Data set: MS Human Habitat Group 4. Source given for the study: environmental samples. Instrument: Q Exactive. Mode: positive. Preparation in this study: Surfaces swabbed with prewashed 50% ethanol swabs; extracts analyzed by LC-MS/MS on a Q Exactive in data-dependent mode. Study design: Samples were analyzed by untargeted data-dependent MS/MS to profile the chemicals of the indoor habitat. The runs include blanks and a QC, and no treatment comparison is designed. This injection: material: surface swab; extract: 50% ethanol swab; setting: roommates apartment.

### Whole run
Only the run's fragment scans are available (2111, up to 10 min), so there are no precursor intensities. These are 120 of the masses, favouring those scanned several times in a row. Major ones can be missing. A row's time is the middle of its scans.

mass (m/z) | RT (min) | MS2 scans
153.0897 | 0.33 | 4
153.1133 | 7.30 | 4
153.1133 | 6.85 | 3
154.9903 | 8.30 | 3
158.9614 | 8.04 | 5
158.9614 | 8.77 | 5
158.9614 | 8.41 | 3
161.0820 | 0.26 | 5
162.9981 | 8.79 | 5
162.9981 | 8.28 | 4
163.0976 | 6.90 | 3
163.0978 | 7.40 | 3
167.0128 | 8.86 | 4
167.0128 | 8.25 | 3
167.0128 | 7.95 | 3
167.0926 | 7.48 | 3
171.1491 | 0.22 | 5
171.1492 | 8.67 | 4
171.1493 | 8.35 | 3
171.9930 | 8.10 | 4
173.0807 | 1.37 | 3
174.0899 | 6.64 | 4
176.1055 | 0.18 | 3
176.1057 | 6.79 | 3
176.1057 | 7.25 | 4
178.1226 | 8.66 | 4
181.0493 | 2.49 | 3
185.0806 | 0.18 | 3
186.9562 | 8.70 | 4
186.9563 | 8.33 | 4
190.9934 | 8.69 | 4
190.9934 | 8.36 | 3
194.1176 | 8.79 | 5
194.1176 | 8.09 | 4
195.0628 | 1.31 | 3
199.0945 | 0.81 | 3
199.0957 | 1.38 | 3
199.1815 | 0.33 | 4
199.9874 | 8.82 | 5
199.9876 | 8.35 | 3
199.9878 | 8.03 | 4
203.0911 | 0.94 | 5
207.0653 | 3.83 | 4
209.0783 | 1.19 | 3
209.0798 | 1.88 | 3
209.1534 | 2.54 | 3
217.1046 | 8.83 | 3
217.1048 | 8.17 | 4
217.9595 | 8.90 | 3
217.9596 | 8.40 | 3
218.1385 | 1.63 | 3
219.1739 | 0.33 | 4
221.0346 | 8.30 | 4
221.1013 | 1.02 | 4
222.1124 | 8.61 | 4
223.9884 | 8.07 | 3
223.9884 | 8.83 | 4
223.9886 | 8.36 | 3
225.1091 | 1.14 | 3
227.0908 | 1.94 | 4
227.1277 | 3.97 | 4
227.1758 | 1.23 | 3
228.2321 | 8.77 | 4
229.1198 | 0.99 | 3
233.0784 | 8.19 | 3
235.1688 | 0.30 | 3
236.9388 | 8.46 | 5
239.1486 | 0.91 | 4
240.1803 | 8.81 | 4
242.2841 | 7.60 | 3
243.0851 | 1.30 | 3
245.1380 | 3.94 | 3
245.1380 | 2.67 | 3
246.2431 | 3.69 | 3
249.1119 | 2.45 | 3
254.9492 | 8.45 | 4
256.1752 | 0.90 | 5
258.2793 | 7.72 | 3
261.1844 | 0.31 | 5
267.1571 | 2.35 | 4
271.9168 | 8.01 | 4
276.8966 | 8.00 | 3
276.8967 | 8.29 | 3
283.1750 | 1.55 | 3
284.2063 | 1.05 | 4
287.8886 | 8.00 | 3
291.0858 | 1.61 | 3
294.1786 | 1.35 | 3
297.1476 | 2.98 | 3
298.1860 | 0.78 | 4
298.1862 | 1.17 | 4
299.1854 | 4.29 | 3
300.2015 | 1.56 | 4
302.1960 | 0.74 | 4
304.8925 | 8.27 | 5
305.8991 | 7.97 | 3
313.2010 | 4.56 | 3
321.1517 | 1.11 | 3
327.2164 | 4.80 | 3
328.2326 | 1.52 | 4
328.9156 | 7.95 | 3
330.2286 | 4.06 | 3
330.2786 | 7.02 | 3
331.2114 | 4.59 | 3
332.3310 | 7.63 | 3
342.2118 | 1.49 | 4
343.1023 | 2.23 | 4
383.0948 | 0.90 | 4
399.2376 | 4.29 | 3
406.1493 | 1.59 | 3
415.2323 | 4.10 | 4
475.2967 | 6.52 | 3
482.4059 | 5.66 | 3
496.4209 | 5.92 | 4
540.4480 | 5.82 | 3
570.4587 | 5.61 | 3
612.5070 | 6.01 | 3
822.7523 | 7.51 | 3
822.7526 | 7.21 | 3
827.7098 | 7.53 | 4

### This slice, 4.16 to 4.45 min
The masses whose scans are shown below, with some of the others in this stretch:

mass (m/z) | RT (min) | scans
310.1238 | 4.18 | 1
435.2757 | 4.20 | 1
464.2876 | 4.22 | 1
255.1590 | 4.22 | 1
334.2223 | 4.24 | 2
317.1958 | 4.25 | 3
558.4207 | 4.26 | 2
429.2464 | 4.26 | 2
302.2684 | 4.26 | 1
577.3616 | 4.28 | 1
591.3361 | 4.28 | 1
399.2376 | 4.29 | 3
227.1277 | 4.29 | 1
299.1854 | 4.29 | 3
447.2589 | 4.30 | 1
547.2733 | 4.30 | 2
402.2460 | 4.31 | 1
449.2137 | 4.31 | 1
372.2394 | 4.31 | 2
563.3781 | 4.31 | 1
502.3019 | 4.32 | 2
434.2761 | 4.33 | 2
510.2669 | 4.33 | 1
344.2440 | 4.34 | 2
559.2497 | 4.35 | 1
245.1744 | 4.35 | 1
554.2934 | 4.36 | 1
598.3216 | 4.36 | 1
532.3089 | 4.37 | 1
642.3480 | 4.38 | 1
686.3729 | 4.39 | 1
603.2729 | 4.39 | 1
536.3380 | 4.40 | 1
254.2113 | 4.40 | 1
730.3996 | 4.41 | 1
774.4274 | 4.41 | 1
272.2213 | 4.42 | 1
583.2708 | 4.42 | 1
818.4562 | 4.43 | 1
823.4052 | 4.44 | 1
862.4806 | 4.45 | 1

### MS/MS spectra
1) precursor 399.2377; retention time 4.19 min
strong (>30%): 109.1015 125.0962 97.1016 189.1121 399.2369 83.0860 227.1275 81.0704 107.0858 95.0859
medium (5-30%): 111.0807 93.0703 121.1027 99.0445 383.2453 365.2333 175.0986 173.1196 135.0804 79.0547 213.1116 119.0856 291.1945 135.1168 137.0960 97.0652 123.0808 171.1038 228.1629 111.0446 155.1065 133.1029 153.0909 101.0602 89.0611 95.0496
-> The ion is C21H35O7+. (p = 0.94).
Fragment ions:
- 399.2369 C21H35O7+ (precursor)
- 291.1945 C18H27O3+ loss of C3H8O4
- 227.1275 C12H19O4+ loss of C9H16O3
- 213.1116 C11H17O4+ loss of C10H18O3
- 189.1121 C9H17O4+
- 155.1065 C9H15O2+
- 153.0909 C9H13O2+
- 137.0960 C9H13O+
- 135.1168 C10H15+
- 135.0804 C9H11O+
- 125.0962 C8H13O+
- 123.0808 C8H11O+
- 119.0856 C9H11+
- 111.0807 C7H11O+
- 111.0446 C6H7O2+
- 109.1015 C8H13+
- 107.0858 C8H11+
- 101.0602 C5H9O2+
- 99.0445 C5H7O2+
- 97.1016 C7H13+
- 97.0652 C6H9O+
- 95.0859 C7H11+
- 95.0496 C6H7O+
- 93.0703 C7H9+
- 83.0860 C6H11+
- 81.0704 C6H9+
- 79.0547 C6H7+

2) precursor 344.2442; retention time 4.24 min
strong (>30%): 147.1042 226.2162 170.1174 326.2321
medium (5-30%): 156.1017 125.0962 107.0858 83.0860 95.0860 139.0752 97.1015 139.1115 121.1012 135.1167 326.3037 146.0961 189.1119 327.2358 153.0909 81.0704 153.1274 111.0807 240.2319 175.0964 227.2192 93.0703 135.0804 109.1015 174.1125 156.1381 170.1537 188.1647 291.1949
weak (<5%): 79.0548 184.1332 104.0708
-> The ion is C18H34NO5+. (p = 0.92).
Fragment ions:
- 326.2321 C18H32NO4+ loss of H2O
- 291.1949 C18H27O3+ loss of 2 H2O + NH3
- 240.2319 C15H30NO+ loss of C3H4O4
- 226.2162 C14H28NO+ loss of C4H6O4
- 189.1119 C9H17O4+ loss of C9H17NO
- 188.1647 C10H22NO2+ loss of C8H12O3
- 184.1332 C10H18NO2+ loss of C8H16O3
- 175.0964 C8H15O4+ loss of C10H19NO
- 174.1125 C8H16NO3+ loss of C10H18O2
- 170.1537 C10H20NO+ loss of C8H14O4
- 170.1174 C9H16NO2+ loss of C9H18O3
- 156.1381 C9H18NO+ loss of C9H16O4
- 156.1017 C8H14NO2+ loss of C10H20O3
- 153.1274 C10H17O+ loss of C8H17NO4
- 153.0909 C9H13O2+ loss of C9H21NO3
- 147.1042 C10H13N+•
- 146.0961 C10H12N+
- 139.1115 C9H15O+
- 139.0752 C8H11O2+
- 135.1167 C10H15+
- 135.0804 C9H11O+
- 125.0962 C8H13O+
- 121.1012 C9H13+
- 111.0807 C7H11O+
- 109.1015 C8H13+
- 107.0858 C8H11+
- 104.0708 C4H10NO2+
- 97.1015 C7H13+
- 95.0860 C7H11+
- 93.0703 C7H9+
- 83.0860 C6H11+
- 81.0704 C6H9+
- 79.0548 C6H7+

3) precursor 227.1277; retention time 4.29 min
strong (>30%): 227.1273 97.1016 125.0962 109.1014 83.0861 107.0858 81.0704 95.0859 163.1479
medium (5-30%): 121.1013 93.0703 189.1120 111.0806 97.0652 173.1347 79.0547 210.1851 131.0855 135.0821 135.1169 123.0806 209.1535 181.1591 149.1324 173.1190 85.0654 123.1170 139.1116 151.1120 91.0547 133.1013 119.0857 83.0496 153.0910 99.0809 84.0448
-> The ion is C12H19O4+. Possibly formed in the source. (p = 0.99).
Fragment ions:
- 227.1273 C12H19O4+ (precursor)
- 189.1120 C9H17O4+ loss of C3H2
- 153.0910 C9H13O2+ loss of C3H6O2
- 151.1120 C10H15O+ loss of C2H4O3
- 149.1324 C11H17+ loss of CH2O4
- 139.1116 C9H15O+ loss of C3H4O3
- 135.1169 C10H15+ loss of C2H4O4
- 131.0855 C10H11+
- 125.0962 C8H13O+ loss of C4H6O3
- 123.1170 C9H15+ loss of C3H4O4
- 123.0806 C8H11O+ loss of C4H8O3
- 121.1013 C9H13+ loss of C3H6O4
- 119.0857 C9H11+ loss of C3H8O4
- 111.0806 C7H11O+ loss of C5H8O3
- 109.1014 C8H13+ loss of C4H6O4
- 107.0858 C8H11+ loss of C4H8O4
- 99.0809 C6H11O+ loss of C6H8O3
- 97.1016 C7H13+ loss of C5H6O4
- 97.0652 C6H9O+ loss of C6H10O3
- 95.0859 C7H11+ loss of C5H8O4
- 93.0703 C7H9+ loss of C5H10O4
- 91.0547 C7H7+ loss of C5H12O4
- 85.0654 C5H9O+ loss of C7H10O3
- 83.0861 C6H11+ loss of C6H8O4
- 83.0496 C5H7O+ loss of C7H12O3
- 81.0704 C6H9+ loss of C6H10O4
- 79.0547 C6H7+ loss of C6H12O4

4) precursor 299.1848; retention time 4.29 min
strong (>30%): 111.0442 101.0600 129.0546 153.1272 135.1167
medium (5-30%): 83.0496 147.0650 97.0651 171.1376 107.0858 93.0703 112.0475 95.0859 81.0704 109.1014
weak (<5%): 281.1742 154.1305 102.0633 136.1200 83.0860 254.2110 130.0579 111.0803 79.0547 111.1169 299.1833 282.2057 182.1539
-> The ion is C16H27O5+. (p = 1.00).
Fragment ions:
- 299.1833 C16H27O5+ (precursor)
- 281.1742 C16H25O4+ loss of H2O
- 171.1376 C10H19O2+ loss of C6H8O3
- 153.1272 C10H17O+ loss of C6H10O4
- 147.0650 C6H11O4+ loss of C10H16O
- 135.1167 C10H15+ loss of C6H12O5
- 129.0546 C6H9O3+ loss of C10H18O2
- 111.0442 C6H7O2+ loss of C10H20O3
- 109.1014 C8H13+ loss of C8H14O5
- 107.0858 C8H11+ loss of C8H16O5
- 101.0600 C5H9O2+ loss of C11H18O3
- 97.0651 C6H9O+
- 95.0859 C7H11+
- 93.0703 C7H9+
- 83.0860 C6H11+
- 83.0496 C5H7O+
- 81.0704 C6H9+

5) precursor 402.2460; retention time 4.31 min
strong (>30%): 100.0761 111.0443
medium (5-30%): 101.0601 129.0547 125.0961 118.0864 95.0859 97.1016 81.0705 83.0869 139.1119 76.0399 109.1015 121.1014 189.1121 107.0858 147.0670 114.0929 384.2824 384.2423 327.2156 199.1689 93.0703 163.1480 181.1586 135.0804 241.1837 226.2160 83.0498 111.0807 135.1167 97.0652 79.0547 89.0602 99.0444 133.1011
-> Precursor loses C2H5NO2 to 327.2156. Small ions: 163.1480 C12H19+, 139.1119 C9H15O+, 135.1167 C10H15+, 135.0804 C9H11O+, 129.0547 C6H9O3+, 125.0961 C8H13O+, 121.1014 C9H13+, 118.0864 C5H12NO2+, 111.0807 C7H11O+, 111.0443 C6H7O2+, 109.1015 C8H13+, 107.0858 C8H11+, 101.0601 C5H9O2+, 100.0761 C5H10NO+, 99.0444 C5H7O2+, 97.1016 C7H13+, 97.0652 C6H9O+, 95.0859 C7H11+, 93.0703 C7H9+, 89.0602 C4H9O2+, 83.0498 C5H7O+, 81.0705 C6H9+, 79.0547 C6H7+, 76.0399 C2H6NO2+. Formula candidates: C18H37NNaO7+ 0.09. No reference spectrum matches.

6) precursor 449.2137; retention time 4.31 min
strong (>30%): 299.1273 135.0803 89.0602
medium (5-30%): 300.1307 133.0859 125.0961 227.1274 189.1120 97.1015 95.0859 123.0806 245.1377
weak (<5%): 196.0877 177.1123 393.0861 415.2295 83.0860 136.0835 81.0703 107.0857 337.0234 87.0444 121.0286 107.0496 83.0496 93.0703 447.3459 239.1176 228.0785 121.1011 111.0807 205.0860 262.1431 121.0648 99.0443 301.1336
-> Small ions: 125.0961 C8H13O+, 123.0806 C8H11O+, 97.1015 C7H13+, 95.0859 C7H11+, 89.0602 C4H9O2+. Commonly read as 89.0602 (polyethylene glycol unit), though other structures fit. Formula candidates: C19H33N2O10+ 0.13. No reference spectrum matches.

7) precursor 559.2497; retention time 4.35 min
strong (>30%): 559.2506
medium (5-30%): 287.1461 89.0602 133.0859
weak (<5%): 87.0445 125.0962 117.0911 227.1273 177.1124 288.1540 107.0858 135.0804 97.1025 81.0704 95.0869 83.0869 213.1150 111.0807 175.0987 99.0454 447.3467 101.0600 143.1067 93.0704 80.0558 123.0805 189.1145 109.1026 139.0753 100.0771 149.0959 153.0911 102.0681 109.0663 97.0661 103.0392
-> Small ions: 143.1067 C8H15O2+, 125.0962 C8H13O+, 123.0805 C8H11O+, 117.0911 C6H13O2+, 111.0807 C7H11O+, 107.0858 C8H11+, 103.0392 C4H7O3+, 101.0600 C5H9O2+, 93.0704 C7H9+, 89.0602 C4H9O2+, 87.0445 C4H7O2+, 81.0704 C6H9+. Commonly read as 89.0602 (polyethylene glycol unit), though other structures fit. Formula candidates: C25H39N2O12+ 0.13. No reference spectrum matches.

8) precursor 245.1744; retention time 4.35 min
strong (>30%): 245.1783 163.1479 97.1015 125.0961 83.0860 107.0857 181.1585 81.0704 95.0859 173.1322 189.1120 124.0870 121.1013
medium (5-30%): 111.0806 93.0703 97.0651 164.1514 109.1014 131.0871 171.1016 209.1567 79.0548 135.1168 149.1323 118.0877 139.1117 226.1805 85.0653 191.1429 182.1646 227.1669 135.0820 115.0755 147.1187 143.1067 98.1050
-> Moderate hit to Brassylic acid, O=C(O)CCCCCCCCCCCC(=O)O; C13H24O4 as [M+H]+. The formula is firmer than the structure. Shorthand FA 13:1;O2. The spectrum does not place double bonds or branches.
Fragment ions:
- 191.1429 C13H19O+ loss of 3 H2O
- 181.1585 C12H21O+ loss of CH2O2 + H2O
- 173.1322 C13H17+
- 163.1479 C12H19+
- 149.1323 C11H17+
- 143.1067 C8H15O2+ loss of C5H10O2
- 139.1117 C9H15O+ loss of C4H10O3
- 135.1168 C10H15+
- 125.0961 C8H13O+ loss of C5H12O3
- 121.1013 C9H13+
- 115.0755 C6H11O2+ loss of C7H14O2
- 111.0806 C7H11O+ loss of C6H14O3
- 109.1014 C8H13+ loss of C5H12O4
- 107.0857 C8H11+
- 97.1015 C7H13+ loss of C6H12O4
- 97.0651 C6H9O+ loss of C7H16O3
- 95.0859 C7H11+ loss of C6H14O4
- 93.0703 C7H9+
- 85.0653 C5H9O+ loss of C8H16O3
- 83.0860 C6H11+ loss of C7H14O4
- 81.0704 C6H9+ loss of C7H16O4
- 79.0548 C6H7+

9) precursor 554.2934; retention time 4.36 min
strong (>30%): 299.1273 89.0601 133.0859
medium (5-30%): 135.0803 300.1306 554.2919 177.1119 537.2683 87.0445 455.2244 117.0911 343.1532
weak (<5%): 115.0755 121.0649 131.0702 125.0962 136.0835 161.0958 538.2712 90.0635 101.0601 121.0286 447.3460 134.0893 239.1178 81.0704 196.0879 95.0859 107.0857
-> Small ions: 117.0911 C6H13O2+, 89.0601 C4H9O2+, 87.0445 C4H7O2+. Commonly read as 89.0601 (polyethylene glycol unit), though other structures fit. Formula candidates: C26H45NNaO10+ 0.17. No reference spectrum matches.

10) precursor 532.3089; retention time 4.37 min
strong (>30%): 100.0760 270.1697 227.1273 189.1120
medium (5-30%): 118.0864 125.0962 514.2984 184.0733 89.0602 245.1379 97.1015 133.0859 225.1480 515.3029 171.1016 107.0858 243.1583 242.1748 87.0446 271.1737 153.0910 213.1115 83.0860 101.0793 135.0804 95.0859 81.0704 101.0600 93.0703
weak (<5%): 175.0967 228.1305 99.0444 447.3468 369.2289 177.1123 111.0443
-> Tentative composition C26H46NO10+. This spectrum alone may not be enough to confirm it. (p = 0.59).
Fragment ions:
- 369.2289 C20H33O6+ loss of C6H13NO4
- 270.1697 C14H24NO4+
- 245.1379 C12H21O5+
- 243.1583 C13H23O4+
- 242.1748 C13H24NO3+
- 227.1273 C12H19O4+
- 225.1480 C13H21O3+
- 213.1115 C11H17O4+
- 189.1120 C9H17O4+
- 177.1123 C8H17O4+
- 175.0967 C8H15O4+
- 171.1016 C9H15O3+
- 153.0910 C9H13O2+
- 135.0804 C9H11O+
- 125.0962 C8H13O+
- 111.0443 C6H7O2+
- 107.0858 C8H11+
- 101.0600 C5H9O2+
- 99.0444 C5H7O2+
- 97.1015 C7H13+
- 95.0859 C7H11+
- 93.0703 C7H9+
- 89.0602 C4H9O2+
- 87.0446 C4H7O2+
- 83.0860 C6H11+
- 81.0704 C6H9+

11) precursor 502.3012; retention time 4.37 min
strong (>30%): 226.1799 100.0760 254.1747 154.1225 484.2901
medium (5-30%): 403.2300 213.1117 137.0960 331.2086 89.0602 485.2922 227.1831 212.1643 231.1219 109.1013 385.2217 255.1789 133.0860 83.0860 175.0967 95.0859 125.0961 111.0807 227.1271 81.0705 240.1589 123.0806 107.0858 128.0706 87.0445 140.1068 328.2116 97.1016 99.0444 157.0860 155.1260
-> Ion C25H44NO9+, likely [M+H]+ of C25H43NO9; structure open. (p = 0.80).
Fragment ions:
- 484.2901 C25H42NO8+ loss of H2O
- 385.2217 C20H33O7+ loss of C5H11NO2
- 328.2116 C17H30NO5+ loss of C8H14O4
- 254.1747 C14H24NO3+
- 240.1589 C13H22NO3+
- 231.1219 C11H19O5+
- 227.1271 C12H19O4+
- 226.1799 C13H24NO2+
- 213.1117 C11H17O4+
- 212.1643 C12H22NO2+
- 175.0967 C8H15O4+
- 157.0860 C8H13O3+
- 154.1225 C9H16NO+
- 140.1068 C8H14NO+
- 137.0960 C9H13O+
- 128.0706 C6H10NO2+
- 125.0961 C8H13O+
- 123.0806 C8H11O+
- 111.0807 C7H11O+
- 109.1013 C8H13+
- 107.0858 C8H11+
- 100.0760 C5H10NO+
- 99.0444 C5H7O2+
- 97.1016 C7H13+
- 95.0859 C7H11+
- 89.0602 C4H9O2+
- 87.0445 C4H7O2+
- 83.0860 C6H11+
- 81.0705 C6H9+

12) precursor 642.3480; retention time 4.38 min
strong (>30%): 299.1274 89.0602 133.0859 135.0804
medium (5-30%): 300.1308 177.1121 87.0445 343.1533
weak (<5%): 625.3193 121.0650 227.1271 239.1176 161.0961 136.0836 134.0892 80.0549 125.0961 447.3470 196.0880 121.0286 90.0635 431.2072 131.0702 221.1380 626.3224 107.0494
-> Tentative composition C32H52NO12+. (p = 0.56).
Fragment ions:
- 343.1533 C20H23O5+
- 299.1274 C18H19O4+
- 177.1121 C8H17O4+
- 135.0804 C9H11O+
- 89.0602 C4H9O2+
- 87.0445 C4H7O2+
Structure candidates for C32H48O12 [M+NH4]+, most likely first:
- CC(C)(c1ccc(O)cc1)c1ccc(OC(=O)OCCOCCOCCOCCOCCOCCOCCOCCO)cc1 (in silico), p=0.10
- none of these, p=0.90

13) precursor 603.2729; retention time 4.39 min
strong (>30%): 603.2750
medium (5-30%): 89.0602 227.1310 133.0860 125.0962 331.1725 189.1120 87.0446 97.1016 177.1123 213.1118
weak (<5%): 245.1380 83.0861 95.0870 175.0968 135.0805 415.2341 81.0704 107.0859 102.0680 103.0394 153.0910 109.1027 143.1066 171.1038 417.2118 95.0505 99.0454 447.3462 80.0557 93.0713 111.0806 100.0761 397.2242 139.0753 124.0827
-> Small ions: 135.0805 C9H11O+, 125.0962 C8H13O+, 111.0806 C7H11O+, 107.0859 C8H11+, 103.0394 C4H7O3+, 100.0761 C5H10NO+, 97.1016 C7H13+, 89.0602 C4H9O2+, 87.0446 C4H7O2+, 83.0861 C6H11+, 81.0704 C6H9+. Commonly read as 89.0602 (polyethylene glycol unit), though other structures fit. Formula candidates: C31H43N2O8S+ 0.17. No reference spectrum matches.

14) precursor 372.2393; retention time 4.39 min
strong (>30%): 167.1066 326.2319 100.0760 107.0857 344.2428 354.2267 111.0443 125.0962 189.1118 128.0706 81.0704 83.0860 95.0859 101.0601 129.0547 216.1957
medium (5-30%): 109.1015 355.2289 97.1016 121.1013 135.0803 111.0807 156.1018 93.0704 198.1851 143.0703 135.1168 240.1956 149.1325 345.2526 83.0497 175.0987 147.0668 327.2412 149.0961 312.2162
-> The ion is C19H34NO6+. (p = 0.99).
Fragment ions:
- 354.2267 C19H32NO5+ loss of H2O
- 344.2428 C18H34NO5+ loss of CO
- 326.2319 C18H32NO4+ loss of CH2O2
- 312.2162 C17H30NO4+ loss of C2H4O2
- 240.1956 C14H26NO2+ loss of C5H8O4
- 216.1957 C12H26NO2+ loss of C7H8O4
- 198.1851 C12H24NO+ loss of C7H10O5
- 189.1118 C9H17O4+ loss of C10H17NO2
- 175.0987 C11H13NO+•
- 167.1066 C10H15O2+
- 156.1018 C8H14NO2+
- 149.1325 C11H17+
- 149.0961 C10H13O+
- 143.0703 C7H11O3+
- 135.1168 C10H15+
- 135.0803 C9H11O+
- 129.0547 C6H9O3+
- 125.0962 C8H13O+
- 121.1013 C9H13+
- 111.0807 C7H11O+
- 111.0443 C6H7O2+
- 109.1015 C8H13+
- 107.0857 C8H11+
- 101.0601 C5H9O2+
- 97.1016 C7H13+
- 95.0859 C7H11+
- 93.0704 C7H9+
- 83.0860 C6H11+
- 83.0497 C5H7O+
- 81.0704 C6H9+

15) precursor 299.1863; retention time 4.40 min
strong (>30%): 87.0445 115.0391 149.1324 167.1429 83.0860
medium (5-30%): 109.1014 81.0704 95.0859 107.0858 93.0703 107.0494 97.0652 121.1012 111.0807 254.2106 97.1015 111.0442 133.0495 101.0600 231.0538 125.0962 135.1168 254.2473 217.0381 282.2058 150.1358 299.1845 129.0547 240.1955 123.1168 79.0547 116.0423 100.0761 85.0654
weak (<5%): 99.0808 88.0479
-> Tentative composition C16H27O5+. (p = 0.76).
Fragment ions:
- 299.1845 C16H27O5+ (precursor)
- 167.1429 C11H19O+ loss of C5H8O4
- 149.1324 C11H17+ loss of C5H10O5
- 135.1168 C10H15+ loss of C6H12O5
- 133.0495 C5H9O4+ loss of C11H18O
- 129.0547 C6H9O3+ loss of C10H18O2
- 125.0962 C8H13O+ loss of C8H14O4
- 123.1168 C9H15+ loss of C7H12O5
- 121.1012 C9H13+ loss of C7H14O5
- 115.0391 C5H7O3+ loss of C11H20O2
- 111.0807 C7H11O+ loss of C9H16O4
- 111.0442 C6H7O2+ loss of C10H20O3
- 109.1014 C8H13+ loss of C8H14O5
- 107.0858 C8H11+ loss of C8H16O5
- 107.0494 C7H7O+ loss of C9H20O4
- 101.0600 C5H9O2+ loss of C11H18O3
- 99.0808 C6H11O+
- 97.1015 C7H13+
- 97.0652 C6H9O+
- 95.0859 C7H11+
- 93.0703 C7H9+
- 87.0445 C4H7O2+
- 85.0654 C5H9O+
- 83.0860 C6H11+
- 81.0704 C6H9+
- 79.0547 C6H7+

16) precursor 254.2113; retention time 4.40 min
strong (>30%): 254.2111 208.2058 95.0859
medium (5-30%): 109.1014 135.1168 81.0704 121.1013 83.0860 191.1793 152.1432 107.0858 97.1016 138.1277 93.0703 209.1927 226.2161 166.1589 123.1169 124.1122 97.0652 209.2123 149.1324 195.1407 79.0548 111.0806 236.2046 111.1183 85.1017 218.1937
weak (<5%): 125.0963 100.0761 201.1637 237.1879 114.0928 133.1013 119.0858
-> The ion is C15H28NO2+. (p = 0.99).
Fragment ions:
- 254.2111 C15H28NO2+ (precursor)
- 226.2161 C14H28NO+ loss of CO
- 208.2058 C14H26N+ loss of CH2O2
- 201.1637 C15H21+ loss of 2 H2O + NH3
- 191.1793 C14H23+ loss of CH5NO2
- 166.1589 C11H20N+ loss of C4H8O2
- 152.1432 C10H18N+ loss of C5H10O2
- 149.1324 C11H17+ loss of C4H11NO2
- 138.1277 C9H16N+ loss of C6H12O2
- 135.1168 C10H15+ loss of C5H13NO2
- 125.0963 C8H13O+ loss of C7H15NO
- 124.1122 C8H14N+ loss of C7H14O2
- 123.1169 C9H15+ loss of C6H13NO2
- 121.1013 C9H13+ loss of C6H15NO2
- 119.0858 C9H11+
- 111.0806 C7H11O+ loss of C8H17NO
- 109.1014 C8H13+ loss of C7H15NO2
- 107.0858 C8H11+ loss of C7H17NO2
- 100.0761 C5H10NO+ loss of C10H18O
- 97.1016 C7H13+ loss of C8H15NO2
- 97.0652 C6H9O+ loss of C9H19NO
- 95.0859 C7H11+ loss of C8H17NO2
- 93.0703 C7H9+ loss of C8H19NO2
- 85.1017 C6H13+ loss of C9H15NO2
- 83.0860 C6H11+ loss of C9H17NO2
- 81.0704 C6H9+ loss of C9H19NO2
- 79.0548 C6H7+ loss of C9H21NO2

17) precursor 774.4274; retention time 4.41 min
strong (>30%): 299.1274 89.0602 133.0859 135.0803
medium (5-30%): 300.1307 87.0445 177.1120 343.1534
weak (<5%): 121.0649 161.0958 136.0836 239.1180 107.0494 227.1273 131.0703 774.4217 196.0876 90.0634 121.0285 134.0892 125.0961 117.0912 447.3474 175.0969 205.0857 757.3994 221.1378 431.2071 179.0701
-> Small ions: 89.0602 C4H9O2+, 87.0445 C4H7O2+. Commonly read as 89.0602 (polyethylene glycol unit), though other structures fit. Formula: undetermined. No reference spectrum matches.

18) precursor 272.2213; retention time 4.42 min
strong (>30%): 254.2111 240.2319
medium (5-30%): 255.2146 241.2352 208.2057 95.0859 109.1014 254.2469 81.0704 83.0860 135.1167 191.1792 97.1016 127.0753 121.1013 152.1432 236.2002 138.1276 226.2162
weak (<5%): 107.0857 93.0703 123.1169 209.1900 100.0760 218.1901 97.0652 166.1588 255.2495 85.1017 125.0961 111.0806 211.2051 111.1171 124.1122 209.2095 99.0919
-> Ion C15H30NO3+, likely [M+H]+ of C15H29NO3; structure open. (p = 0.87).
Fragment ions:
- 254.2111 C15H28NO2+ loss of H2O
- 236.2002 C15H26NO+ loss of 2 H2O
- 226.2162 C14H28NO+ loss of CH2O2
- 209.1900 C14H25O+ loss of CH5NO2
- 208.2057 C14H26N+ loss of CH2O2 + H2O
- 191.1792 C14H23+
- 152.1432 C10H18N+ loss of C5H12O3
- 138.1276 C9H16N+ loss of C6H14O3
- 135.1167 C10H15+
- 127.0753 C7H11O2+ loss of C8H19NO
- 123.1169 C9H15+ loss of C6H15NO3
- 121.1013 C9H13+
- 109.1014 C8H13+ loss of C7H17NO3
- 107.0857 C8H11+
- 97.1016 C7H13+ loss of C8H17NO3
- 95.0859 C7H11+ loss of C8H19NO3
- 93.0703 C7H9+
- 83.0860 C6H11+ loss of C9H19NO3
- 81.0704 C6H9+ loss of C9H21NO3

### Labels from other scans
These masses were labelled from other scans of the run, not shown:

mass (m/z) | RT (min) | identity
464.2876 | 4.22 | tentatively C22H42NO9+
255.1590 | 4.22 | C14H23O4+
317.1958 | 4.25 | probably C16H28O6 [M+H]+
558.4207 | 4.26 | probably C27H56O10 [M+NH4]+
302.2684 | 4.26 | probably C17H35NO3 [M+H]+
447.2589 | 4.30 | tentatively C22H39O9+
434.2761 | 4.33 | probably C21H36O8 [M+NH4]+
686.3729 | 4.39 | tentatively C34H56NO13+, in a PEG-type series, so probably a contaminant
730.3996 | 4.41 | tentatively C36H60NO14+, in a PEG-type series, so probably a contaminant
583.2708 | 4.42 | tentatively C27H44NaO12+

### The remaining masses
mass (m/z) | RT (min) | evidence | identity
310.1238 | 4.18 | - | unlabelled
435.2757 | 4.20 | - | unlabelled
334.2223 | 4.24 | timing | probably [M+NH4]+ of the molecule that gives 317.1958 (C16H28O6)
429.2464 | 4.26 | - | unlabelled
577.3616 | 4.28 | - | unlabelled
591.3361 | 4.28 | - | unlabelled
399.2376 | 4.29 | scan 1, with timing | probably [M+H-H2O]+ of the molecule that gives 434.2761 (C21H36O8)
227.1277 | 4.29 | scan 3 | C12H19O4+
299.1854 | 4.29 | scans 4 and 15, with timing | probably [M+H-H2O]+ of the molecule that gives 317.1958 (C16H28O6)
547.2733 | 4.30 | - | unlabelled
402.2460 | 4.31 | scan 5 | unlabelled
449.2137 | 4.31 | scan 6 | unlabelled
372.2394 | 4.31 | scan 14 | C19H34NO6+
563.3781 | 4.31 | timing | probably [M+Na]+ of the molecule that gives 558.4207 (C27H56O10)
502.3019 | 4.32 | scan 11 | probably C25H43NO9 [M+H]+
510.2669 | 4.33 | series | probably an ethoxylated polymer, in a series with steps of C2H4O
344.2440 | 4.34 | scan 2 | C18H34NO5+
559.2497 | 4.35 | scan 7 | unlabelled
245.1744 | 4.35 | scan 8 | tentatively Brassylic acid or an isomer, C13H24O4 [M+H]+, usually a lab contaminant
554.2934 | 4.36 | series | probably an ethoxylated polymer, in a series with steps of C2H4O
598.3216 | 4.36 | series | probably an ethoxylated polymer, in a series with steps of C2H4O
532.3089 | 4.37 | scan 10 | tentatively C26H46NO10+
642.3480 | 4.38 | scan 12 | tentatively C32H52NO12+, in a PEG-type series, so probably a contaminant
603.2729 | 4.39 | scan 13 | unlabelled
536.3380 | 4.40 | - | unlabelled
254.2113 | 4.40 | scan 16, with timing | probably [M+H-H2O]+ of the molecule that gives 272.2213 (C15H29NO3)
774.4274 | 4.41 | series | probably an ethoxylated polymer, in a series with steps of C2H4O
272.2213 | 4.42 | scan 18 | probably C15H29NO3 [M+H]+
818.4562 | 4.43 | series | probably an ethoxylated polymer, in a series with steps of C2H4O
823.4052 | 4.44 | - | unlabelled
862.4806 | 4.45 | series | probably an ethoxylated polymer, in a series with steps of C2H4O

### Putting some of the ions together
- At 4.25 min, 3 masses probably come from one molecule, C16H28O6: 317.1958 [M+H]+, 334.2223 [M+NH4]+ and 299.1854 [M+H-H2O]+.
- At 4.26 min, 2 masses probably come from one molecule, C27H56O10: 558.4207 [M+NH4]+ and 563.3781 [M+Na]+.
- At 4.33 min, 2 masses probably come from one molecule, C21H36O8: 434.2761 [M+NH4]+ and 399.2376 [M+H-H2O]+.
- At 4.42 min, 2 masses probably come from one molecule, C15H29NO3: 272.2213 [M+H]+ and 254.2113 [M+H-H2O]+.